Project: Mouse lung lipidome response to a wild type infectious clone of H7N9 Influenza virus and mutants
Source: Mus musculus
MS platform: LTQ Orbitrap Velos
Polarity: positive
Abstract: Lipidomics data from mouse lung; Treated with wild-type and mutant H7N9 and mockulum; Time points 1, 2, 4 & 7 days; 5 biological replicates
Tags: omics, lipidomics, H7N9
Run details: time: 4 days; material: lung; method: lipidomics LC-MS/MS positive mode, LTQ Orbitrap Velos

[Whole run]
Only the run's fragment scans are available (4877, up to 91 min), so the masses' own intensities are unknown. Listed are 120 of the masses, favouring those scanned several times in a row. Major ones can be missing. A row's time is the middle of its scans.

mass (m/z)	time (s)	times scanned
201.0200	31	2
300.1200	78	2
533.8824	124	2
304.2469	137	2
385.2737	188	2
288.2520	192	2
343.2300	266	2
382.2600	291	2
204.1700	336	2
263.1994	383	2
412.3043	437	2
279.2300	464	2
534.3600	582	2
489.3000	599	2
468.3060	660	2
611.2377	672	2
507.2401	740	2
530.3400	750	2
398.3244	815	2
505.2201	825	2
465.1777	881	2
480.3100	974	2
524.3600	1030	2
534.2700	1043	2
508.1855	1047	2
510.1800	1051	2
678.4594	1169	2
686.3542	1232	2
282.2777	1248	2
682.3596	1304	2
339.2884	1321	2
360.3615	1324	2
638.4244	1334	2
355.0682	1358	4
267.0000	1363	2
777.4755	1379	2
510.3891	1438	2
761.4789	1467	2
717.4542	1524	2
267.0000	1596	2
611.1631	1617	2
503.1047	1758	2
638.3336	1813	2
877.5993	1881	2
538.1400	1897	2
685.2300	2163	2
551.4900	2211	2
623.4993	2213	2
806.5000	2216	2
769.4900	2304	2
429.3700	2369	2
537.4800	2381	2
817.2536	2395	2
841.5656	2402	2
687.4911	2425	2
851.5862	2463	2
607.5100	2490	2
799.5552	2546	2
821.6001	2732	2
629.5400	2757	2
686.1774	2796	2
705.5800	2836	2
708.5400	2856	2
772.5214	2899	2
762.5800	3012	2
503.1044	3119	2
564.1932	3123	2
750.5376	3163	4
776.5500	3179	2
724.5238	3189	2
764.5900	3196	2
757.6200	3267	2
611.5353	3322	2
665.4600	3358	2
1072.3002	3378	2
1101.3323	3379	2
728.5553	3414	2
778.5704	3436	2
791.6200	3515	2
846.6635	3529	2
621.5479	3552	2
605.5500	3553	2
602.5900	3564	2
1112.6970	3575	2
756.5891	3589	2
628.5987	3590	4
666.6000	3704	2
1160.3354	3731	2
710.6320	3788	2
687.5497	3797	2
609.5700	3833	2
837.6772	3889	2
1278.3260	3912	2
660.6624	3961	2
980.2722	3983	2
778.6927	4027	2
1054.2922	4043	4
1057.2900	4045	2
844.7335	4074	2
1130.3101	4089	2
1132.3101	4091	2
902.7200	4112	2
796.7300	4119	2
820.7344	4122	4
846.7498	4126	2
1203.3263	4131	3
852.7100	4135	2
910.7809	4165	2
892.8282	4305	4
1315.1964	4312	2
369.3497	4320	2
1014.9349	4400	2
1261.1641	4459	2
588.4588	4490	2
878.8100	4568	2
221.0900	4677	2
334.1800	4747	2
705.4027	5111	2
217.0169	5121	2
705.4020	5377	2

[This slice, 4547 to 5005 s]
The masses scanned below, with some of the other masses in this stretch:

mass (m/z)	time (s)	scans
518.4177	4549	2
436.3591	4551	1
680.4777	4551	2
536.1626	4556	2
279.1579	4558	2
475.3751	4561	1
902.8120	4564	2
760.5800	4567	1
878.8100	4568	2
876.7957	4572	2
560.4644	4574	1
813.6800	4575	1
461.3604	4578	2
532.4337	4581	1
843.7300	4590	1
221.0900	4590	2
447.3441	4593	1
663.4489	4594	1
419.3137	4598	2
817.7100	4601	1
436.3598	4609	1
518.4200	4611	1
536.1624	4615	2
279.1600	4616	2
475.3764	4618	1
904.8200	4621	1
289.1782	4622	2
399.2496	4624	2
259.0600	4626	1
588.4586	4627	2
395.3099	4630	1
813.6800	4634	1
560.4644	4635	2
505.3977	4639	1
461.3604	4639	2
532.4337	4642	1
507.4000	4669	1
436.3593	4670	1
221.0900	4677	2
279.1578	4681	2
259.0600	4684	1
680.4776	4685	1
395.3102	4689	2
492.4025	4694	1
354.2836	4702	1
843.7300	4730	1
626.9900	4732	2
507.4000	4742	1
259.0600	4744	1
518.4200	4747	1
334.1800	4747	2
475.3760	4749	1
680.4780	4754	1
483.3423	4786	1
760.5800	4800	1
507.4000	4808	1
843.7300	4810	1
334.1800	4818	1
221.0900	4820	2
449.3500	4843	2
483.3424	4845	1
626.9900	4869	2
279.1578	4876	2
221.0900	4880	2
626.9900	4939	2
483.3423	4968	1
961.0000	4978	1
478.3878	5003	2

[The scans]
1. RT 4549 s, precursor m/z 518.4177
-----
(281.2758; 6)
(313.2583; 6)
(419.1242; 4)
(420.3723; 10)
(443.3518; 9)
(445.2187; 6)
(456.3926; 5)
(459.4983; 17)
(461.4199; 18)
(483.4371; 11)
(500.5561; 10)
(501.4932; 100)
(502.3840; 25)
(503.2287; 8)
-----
Ion formula probably C32H56NO4+. This scan alone may not settle the call. Much of the strong signal is not assigned to this ion.

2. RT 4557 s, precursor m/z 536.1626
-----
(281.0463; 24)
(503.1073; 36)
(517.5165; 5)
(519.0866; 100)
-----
Likely siloxane background ion. This scan alone may not settle the call. Confidence 0.93.

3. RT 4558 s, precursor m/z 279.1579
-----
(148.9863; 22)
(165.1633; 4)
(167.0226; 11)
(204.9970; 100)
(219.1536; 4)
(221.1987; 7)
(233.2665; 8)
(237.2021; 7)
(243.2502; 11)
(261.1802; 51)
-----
Ion formula C16H23O4+; adduct and structure open. This scan alone may not settle the call. Much of the strong signal is not assigned to this ion.

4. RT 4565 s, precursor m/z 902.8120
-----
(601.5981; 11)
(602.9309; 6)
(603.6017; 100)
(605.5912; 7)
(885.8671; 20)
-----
Ion formula C57H108NO6+; adduct and structure open. This scan alone may not settle the call.

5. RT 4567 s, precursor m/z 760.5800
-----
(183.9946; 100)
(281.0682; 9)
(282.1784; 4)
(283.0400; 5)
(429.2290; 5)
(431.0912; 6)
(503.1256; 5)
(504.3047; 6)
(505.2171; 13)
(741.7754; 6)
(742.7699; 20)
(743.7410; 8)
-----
Tentatively the lipid PC 34:1 (C42H82NO8P, [M+H]+). Confidence 0.66.
Assigned peaks: m/z 504.3047 C25H47NO7P+

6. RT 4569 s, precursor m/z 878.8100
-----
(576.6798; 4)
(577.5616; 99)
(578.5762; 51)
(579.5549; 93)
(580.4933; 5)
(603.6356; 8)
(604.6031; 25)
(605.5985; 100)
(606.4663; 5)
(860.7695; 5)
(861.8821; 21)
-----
Ion formula C55H108NO6+; adduct and structure open. This scan alone may not settle the call.

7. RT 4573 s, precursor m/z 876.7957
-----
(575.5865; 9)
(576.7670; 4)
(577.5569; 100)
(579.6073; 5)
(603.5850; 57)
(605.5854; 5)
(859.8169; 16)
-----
Ion formula C55H106NO6+; adduct and structure open. This scan alone may not settle the call.

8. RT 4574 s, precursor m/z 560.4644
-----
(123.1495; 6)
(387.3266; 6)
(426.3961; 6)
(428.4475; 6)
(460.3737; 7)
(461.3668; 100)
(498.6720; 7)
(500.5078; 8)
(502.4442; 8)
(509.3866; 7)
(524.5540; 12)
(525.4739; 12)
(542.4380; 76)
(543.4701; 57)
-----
Ion formula C35H62NO4+; adduct and structure open. This scan alone may not settle the call.

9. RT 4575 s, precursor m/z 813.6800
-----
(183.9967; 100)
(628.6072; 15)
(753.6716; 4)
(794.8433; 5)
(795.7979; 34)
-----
Ion formula probably C47H94N2O6P+. This scan alone may not settle the call. Much of the strong signal is not assigned to this ion.

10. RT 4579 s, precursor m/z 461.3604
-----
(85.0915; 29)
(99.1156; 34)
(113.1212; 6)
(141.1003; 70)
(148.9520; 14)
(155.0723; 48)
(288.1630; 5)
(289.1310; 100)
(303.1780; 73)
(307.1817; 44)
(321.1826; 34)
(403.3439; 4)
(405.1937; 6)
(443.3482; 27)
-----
Ion formula C29H49O4+; adduct and structure open. This scan alone may not settle the call. Much of the strong signal is not assigned to this ion.

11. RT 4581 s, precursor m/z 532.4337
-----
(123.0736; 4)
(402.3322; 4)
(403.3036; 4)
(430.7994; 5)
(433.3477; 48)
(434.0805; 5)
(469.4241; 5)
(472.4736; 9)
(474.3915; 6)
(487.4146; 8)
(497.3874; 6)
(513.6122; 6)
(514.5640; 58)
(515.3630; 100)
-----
Ion formula probably C33H58NO4+. Much of the strong signal is not assigned to this ion.

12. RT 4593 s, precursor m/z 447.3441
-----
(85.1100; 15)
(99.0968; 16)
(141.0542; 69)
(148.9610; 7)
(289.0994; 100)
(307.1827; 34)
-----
Ion formula probably C28H47O4+. This scan alone may not settle the call. Much of the strong signal is not assigned to this ion.

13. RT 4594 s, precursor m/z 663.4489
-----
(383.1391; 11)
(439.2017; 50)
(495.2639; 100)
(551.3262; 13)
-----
[M+H]+ of C42H63O4P; probably Tris(2,4-di-tert-butylphenyl)phosphate, CC(C)(C)c1ccc(OP(=O)(Oc2ccc(C(C)(C)C)cc2C(C)(C)C)Oc2ccc(C(C)(C)C)cc2C(C)(C)C)c(C(C)(C)C)c1 or a near isomer. Confidence 0.83. Likely class: Organic phosphoric acids and derivatives.
Possible structures for C42H63O4P [M+H]+ (probability): 0.43 Tris(2,4-di-tert-butylphenyl)phosphate, CC(C)(C)c1ccc(OP(=O)(Oc2ccc(C(C)(C)C)cc2C(C)(C)C)Oc2ccc(C(C)(C)C)cc2C(C)(C)C)c(C(C)(C)C)c1; 0.03 tris(3,5-ditert-butylphenyl) phosphate, CC(C)(C)c1cc(OP(=O)(Oc2cc(C(C)(C)C)cc(C(C)(C)C)c2)Oc2cc(C(C)(C)C)cc(C(C)(C)C)c2)cc(C(C)(C)C)c1; 0.54 none of these
Assigned peaks: m/z 383.1391 C22H24O4P+; m/z 439.2017 C26H32O4P+; m/z 495.2639 C30H40O4P+ (loss of C12H24); m/z 551.3262 C34H48O4P+ (loss of C8H16)

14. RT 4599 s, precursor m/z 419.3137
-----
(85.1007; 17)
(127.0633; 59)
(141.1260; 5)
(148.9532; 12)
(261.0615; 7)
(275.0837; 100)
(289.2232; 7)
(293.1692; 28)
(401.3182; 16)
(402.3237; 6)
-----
Ion formula C26H43O4+; adduct and structure open. This scan alone may not settle the call. Much of the strong signal is not assigned to this ion.

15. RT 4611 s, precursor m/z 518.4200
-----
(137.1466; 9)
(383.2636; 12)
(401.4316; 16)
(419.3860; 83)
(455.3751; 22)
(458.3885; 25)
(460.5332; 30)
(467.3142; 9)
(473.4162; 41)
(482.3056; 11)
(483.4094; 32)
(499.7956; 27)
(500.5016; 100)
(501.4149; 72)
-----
Ion formula probably C32H56NO4+. This scan alone may not settle the call.

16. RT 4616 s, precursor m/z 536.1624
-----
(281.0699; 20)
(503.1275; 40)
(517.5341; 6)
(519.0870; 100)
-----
Likely siloxane background ion. This scan alone may not settle the call. Confidence 0.93.

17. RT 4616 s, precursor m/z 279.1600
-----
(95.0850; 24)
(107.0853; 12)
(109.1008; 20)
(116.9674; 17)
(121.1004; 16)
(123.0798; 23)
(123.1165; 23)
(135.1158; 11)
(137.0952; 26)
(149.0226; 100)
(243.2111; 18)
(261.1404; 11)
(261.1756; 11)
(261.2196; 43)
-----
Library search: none. No formula scored well. Low-mass fragments fit 135.1158 C10H15+, 123.1165 C9H15+, 123.0798 C8H11O+, 121.1004 C9H13+, 109.1008 C8H13+, 107.0853 C8H11+, 95.0850 C7H11+.

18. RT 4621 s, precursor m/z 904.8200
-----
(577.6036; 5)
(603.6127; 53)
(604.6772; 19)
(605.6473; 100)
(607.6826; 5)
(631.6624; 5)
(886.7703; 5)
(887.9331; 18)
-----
Ion formula probably C57H108NO6+. The selected precursor is its M+2 isotope peak.

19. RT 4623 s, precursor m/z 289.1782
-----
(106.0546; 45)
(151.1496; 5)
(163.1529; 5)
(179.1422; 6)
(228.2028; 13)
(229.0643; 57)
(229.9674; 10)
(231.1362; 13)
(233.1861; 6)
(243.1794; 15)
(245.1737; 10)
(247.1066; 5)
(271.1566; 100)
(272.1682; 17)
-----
Ion formula probably C18H25O3+. This scan alone may not settle the call. Much of the strong signal is not assigned to this ion.

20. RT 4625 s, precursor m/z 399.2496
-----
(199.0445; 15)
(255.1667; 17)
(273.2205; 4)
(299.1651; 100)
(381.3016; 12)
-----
Ion formula probably C18H40O7P+. This scan alone may not settle the call. Much of the strong signal is not assigned to this ion.

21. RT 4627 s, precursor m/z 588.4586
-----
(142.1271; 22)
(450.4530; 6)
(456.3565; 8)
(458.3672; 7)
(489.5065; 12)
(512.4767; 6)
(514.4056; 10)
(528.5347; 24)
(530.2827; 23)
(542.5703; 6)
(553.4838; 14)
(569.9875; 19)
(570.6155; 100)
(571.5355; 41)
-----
Ion formula probably C36H62NO5+. This scan alone may not settle the call. Much of the strong signal is not assigned to this ion.

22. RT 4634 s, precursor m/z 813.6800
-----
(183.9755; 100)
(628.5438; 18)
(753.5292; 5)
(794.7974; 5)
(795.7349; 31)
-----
Ion formula probably C47H94N2O6P+. This scan alone may not settle the call.

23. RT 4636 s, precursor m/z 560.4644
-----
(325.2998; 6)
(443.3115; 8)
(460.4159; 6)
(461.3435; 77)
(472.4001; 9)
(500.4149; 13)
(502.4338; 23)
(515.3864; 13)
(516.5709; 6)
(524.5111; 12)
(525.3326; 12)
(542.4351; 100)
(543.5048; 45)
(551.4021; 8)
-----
Ion formula probably C35H62NO4+. This scan alone may not settle the call.

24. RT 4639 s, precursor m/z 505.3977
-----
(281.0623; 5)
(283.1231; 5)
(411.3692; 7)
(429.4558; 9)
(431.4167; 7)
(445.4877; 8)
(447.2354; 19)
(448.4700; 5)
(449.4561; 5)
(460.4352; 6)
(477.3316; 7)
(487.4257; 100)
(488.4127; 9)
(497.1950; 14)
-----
Ion formula probably C30H53N2O4+. This scan alone may not settle the call. Much of the strong signal is not assigned to this ion.

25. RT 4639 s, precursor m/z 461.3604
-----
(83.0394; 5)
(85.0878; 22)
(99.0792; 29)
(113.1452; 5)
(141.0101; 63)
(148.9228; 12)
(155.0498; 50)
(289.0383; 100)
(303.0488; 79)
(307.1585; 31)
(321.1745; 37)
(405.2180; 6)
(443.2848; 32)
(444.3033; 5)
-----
Ion formula C29H49O4+; adduct and structure open. This scan alone may not settle the call. Much of the strong signal is not assigned to this ion.

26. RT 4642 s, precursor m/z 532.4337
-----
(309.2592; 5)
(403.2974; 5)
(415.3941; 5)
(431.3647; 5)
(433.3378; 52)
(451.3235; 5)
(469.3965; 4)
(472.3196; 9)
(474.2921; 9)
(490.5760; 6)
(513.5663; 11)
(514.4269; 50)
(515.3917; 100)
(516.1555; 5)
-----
Ion formula probably C33H58NO4+. This scan alone may not settle the call.

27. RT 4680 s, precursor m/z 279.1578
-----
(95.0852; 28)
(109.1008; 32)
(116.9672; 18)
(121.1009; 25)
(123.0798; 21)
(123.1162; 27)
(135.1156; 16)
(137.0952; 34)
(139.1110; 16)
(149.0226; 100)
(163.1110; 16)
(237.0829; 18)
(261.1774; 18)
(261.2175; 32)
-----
C16H23O4+; most likely C16H22O4 as [M+H]+. No structure assigned. Confidence 1.00. Likely class: Benzene and substituted derivatives.
Possible structures for C16H22O4 [M+H]+ (probability): 0.20 Dibutyl phthalate, CCCCOC(=O)c1ccccc1C(=O)OCCCC; 0.06 Diisobutyl phthalate, CC(C)COC(=O)c1ccccc1C(=O)OCC(C)C; 0.05 MEHP, CCCCC(CC)COC(=O)c1ccccc1C(=O)O; 0.04 Octyl hydrogen phthalate, CCCCCCCCOC(=O)c1ccccc1C(=O)O; 0.65 none of these
Assigned peaks: m/z 95.0852 C7H11+ (loss of C9H12O4); m/z 109.1008 C8H13+ (loss of C8H10O4); m/z 121.1009 C9H13+ (loss of C7H10O4); m/z 123.0798 C8H11O+ (loss of C8H12O3); m/z 123.1162 C9H15+ (loss of C7H8O4); m/z 135.1156 C10H15+ (loss of C6H8O4); m/z 137.0952 C9H13O+ (loss of C7H10O3); m/z 139.1110 C9H15O+ (loss of C7H8O3); m/z 149.0226 C8H5O3+ (loss of C8H18O); m/z 163.1110 C11H15O+ (loss of C5H8O3)

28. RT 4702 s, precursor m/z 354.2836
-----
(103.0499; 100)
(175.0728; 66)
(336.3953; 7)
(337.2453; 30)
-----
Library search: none. Formula candidates: C18H36N5O2+ 0.13. Low-mass fragments fit 103.0499 C3H7N2O2+.

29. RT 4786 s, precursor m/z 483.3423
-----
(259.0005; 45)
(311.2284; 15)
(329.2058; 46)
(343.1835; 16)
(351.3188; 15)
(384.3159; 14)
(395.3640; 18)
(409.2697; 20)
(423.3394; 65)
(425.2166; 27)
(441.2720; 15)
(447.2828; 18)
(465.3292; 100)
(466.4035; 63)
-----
Ion formula probably C29H48NaO4+. This scan alone may not settle the call.

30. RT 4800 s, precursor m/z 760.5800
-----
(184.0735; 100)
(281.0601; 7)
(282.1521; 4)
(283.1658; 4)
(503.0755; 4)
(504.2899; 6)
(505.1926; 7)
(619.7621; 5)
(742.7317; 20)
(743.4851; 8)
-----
[M+H]+ of PC 34:1, C42H82NO8P (rule-based lipid annotation).
Assigned peaks: m/z 184.0735 C5H15NO4P+; m/z 283.1658 C12H28O5P+

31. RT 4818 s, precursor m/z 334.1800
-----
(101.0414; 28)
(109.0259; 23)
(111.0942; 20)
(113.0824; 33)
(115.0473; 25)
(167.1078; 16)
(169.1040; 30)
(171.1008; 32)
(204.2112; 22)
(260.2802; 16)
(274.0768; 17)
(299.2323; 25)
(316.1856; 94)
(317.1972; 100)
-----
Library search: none. No formula scored well. Low-mass fragments fit 171.1008 C9H15O3+.

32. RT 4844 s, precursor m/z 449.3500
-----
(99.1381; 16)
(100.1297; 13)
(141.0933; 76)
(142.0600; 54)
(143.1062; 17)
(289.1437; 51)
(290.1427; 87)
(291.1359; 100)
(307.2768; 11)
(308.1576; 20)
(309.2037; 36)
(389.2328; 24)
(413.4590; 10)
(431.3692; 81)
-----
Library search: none. No formula scored well. Low-mass fragments fit 143.1062 C8H15O2+, 142.0600 C5H8N3O2+.

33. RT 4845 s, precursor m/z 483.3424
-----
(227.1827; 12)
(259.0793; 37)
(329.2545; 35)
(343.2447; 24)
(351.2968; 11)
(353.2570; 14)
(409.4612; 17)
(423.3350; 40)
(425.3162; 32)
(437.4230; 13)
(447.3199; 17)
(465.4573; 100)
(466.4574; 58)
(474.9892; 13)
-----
Ion formula C29H48NaO4+; adduct and structure open. This ion alone may not settle the call.

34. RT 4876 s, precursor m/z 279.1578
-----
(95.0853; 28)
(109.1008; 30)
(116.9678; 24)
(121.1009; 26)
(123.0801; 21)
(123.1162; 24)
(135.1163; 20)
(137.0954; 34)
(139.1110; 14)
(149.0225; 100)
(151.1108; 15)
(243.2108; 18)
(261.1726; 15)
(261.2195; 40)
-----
C16H23O4+; most likely C16H22O4 as [M+H]+. No structure assigned. Confidence 0.99.
Possible structures for C16H22O4 [M+H]+ (probability): 0.12 Dibutyl phthalate, CCCCOC(=O)c1ccccc1C(=O)OCCCC; 0.88 none of these
Assigned peaks: m/z 95.0853 C7H11+ (loss of C9H12O4); m/z 109.1008 C8H13+ (loss of C8H10O4); m/z 121.1009 C9H13+ (loss of C7H10O4); m/z 123.0801 C8H11O+ (loss of C8H12O3); m/z 123.1162 C9H15+ (loss of C7H8O4); m/z 135.1163 C10H15+ (loss of C6H8O4); m/z 137.0954 C9H13O+ (loss of C7H10O3); m/z 139.1110 C9H15O+ (loss of C7H8O3); m/z 149.0225 C8H5O3+ (loss of C8H18O); m/z 151.1108 C10H15O+ (loss of C6H8O3)

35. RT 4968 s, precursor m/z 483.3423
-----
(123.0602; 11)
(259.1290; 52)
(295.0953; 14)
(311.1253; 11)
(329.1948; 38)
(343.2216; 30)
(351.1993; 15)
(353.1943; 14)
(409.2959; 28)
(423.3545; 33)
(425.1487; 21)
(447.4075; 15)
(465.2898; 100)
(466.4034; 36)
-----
Ion formula probably C29H48NaO4+. This ion alone may not settle the call.

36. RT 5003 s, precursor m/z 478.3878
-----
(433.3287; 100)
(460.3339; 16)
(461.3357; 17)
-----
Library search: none. Formula candidates: C29H52NO4+ 0.33.

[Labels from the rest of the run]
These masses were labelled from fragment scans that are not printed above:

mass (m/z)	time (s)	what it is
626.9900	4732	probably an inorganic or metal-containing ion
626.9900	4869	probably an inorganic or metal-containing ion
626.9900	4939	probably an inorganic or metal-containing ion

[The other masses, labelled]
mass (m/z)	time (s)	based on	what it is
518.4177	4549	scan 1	tentatively C32H56NO4+ (the spectrum may be mixed)
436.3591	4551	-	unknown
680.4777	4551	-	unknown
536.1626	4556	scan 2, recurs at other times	probably a siloxane background ion (perhaps background, or a peak's tail)
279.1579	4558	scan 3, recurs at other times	probably C16H23O4+ (the spectrum may be mixed) (perhaps background, or a peak's tail)
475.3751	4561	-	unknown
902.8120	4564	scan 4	probably C57H108NO6+
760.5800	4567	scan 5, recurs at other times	tentatively PC 34:1, C42H82NO8P [M+H]+ (perhaps background, or a peak's tail)
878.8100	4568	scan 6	probably C55H108NO6+
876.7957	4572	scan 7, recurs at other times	probably C55H106NO6+ (perhaps background, or a peak's tail)
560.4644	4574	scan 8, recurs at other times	probably C35H62NO4+ (perhaps background, or a peak's tail)
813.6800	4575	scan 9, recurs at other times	tentatively C47H94N2O6P+ (the spectrum may be mixed) (perhaps background, or a peak's tail)
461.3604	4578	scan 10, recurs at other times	probably C29H49O4+ (the spectrum may be mixed) (perhaps background, or a peak's tail)
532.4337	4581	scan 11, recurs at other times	tentatively C33H58NO4+ (the spectrum may be mixed) (perhaps background, or a peak's tail)
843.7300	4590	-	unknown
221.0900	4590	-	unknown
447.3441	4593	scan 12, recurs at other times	tentatively C28H47O4+ (the spectrum may be mixed) (perhaps background, or a peak's tail)
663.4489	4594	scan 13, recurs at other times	likely Tris(2,4-di-tert-butylphenyl)phosphate or an isomer, C42H63O4P [M+H]+, usually a lab contaminant (perhaps background, or a peak's tail)
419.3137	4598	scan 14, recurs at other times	probably C26H43O4+ (the spectrum may be mixed) (perhaps background, or a peak's tail)
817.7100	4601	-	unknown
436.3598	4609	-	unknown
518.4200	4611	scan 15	tentatively C32H56NO4+
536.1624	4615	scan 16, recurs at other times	probably a siloxane background ion (perhaps background, or a peak's tail)
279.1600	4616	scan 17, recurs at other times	unknown (perhaps background, or a peak's tail)
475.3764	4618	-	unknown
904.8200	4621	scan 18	perhaps an isotope peak of C57H108NO6+
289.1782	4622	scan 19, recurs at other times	tentatively C18H25O3+ (the spectrum may be mixed) (perhaps background, or a peak's tail)
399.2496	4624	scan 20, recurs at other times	tentatively C18H40O7P+ (the spectrum may be mixed) (perhaps background, or a peak's tail)
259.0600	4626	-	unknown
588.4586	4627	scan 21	tentatively C36H62NO5+ (the spectrum may be mixed)
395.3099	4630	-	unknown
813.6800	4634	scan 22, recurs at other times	tentatively C47H94N2O6P+ (perhaps background, or a peak's tail)
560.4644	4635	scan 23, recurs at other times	tentatively C35H62NO4+ (perhaps background, or a peak's tail)
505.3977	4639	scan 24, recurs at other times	tentatively C30H53N2O4+ (the spectrum may be mixed) (perhaps background, or a peak's tail)
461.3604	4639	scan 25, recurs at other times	probably C29H49O4+ (the spectrum may be mixed) (perhaps background, or a peak's tail)
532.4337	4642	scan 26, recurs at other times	tentatively C33H58NO4+ (perhaps background, or a peak's tail)
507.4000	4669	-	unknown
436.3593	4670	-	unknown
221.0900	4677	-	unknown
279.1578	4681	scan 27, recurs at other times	probably C16H22O4 [M+H]+ (perhaps background, or a peak's tail)
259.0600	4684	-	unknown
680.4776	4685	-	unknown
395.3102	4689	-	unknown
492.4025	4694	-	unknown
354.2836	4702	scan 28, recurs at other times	unknown (perhaps background, or a peak's tail)
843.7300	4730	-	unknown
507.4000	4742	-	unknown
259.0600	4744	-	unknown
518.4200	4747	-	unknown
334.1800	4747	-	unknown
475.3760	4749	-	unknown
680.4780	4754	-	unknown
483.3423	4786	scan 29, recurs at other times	tentatively C29H48NaO4+ (perhaps background, or a peak's tail)
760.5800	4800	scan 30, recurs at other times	PC 34:1, C42H82NO8P [M+H]+ (perhaps background, or a peak's tail)
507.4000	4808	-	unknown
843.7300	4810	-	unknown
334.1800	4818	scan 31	unknown
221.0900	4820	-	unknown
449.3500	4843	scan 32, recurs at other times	unknown (perhaps background, or a peak's tail)
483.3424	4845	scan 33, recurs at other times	probably C29H48NaO4+ (perhaps background, or a peak's tail)
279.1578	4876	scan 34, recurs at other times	probably C16H22O4 [M+H]+ (perhaps background, or a peak's tail)
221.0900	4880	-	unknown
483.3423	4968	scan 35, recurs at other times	tentatively C29H48NaO4+ (perhaps background, or a peak's tail)
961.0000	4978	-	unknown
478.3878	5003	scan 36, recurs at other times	unknown (perhaps background, or a peak's tail)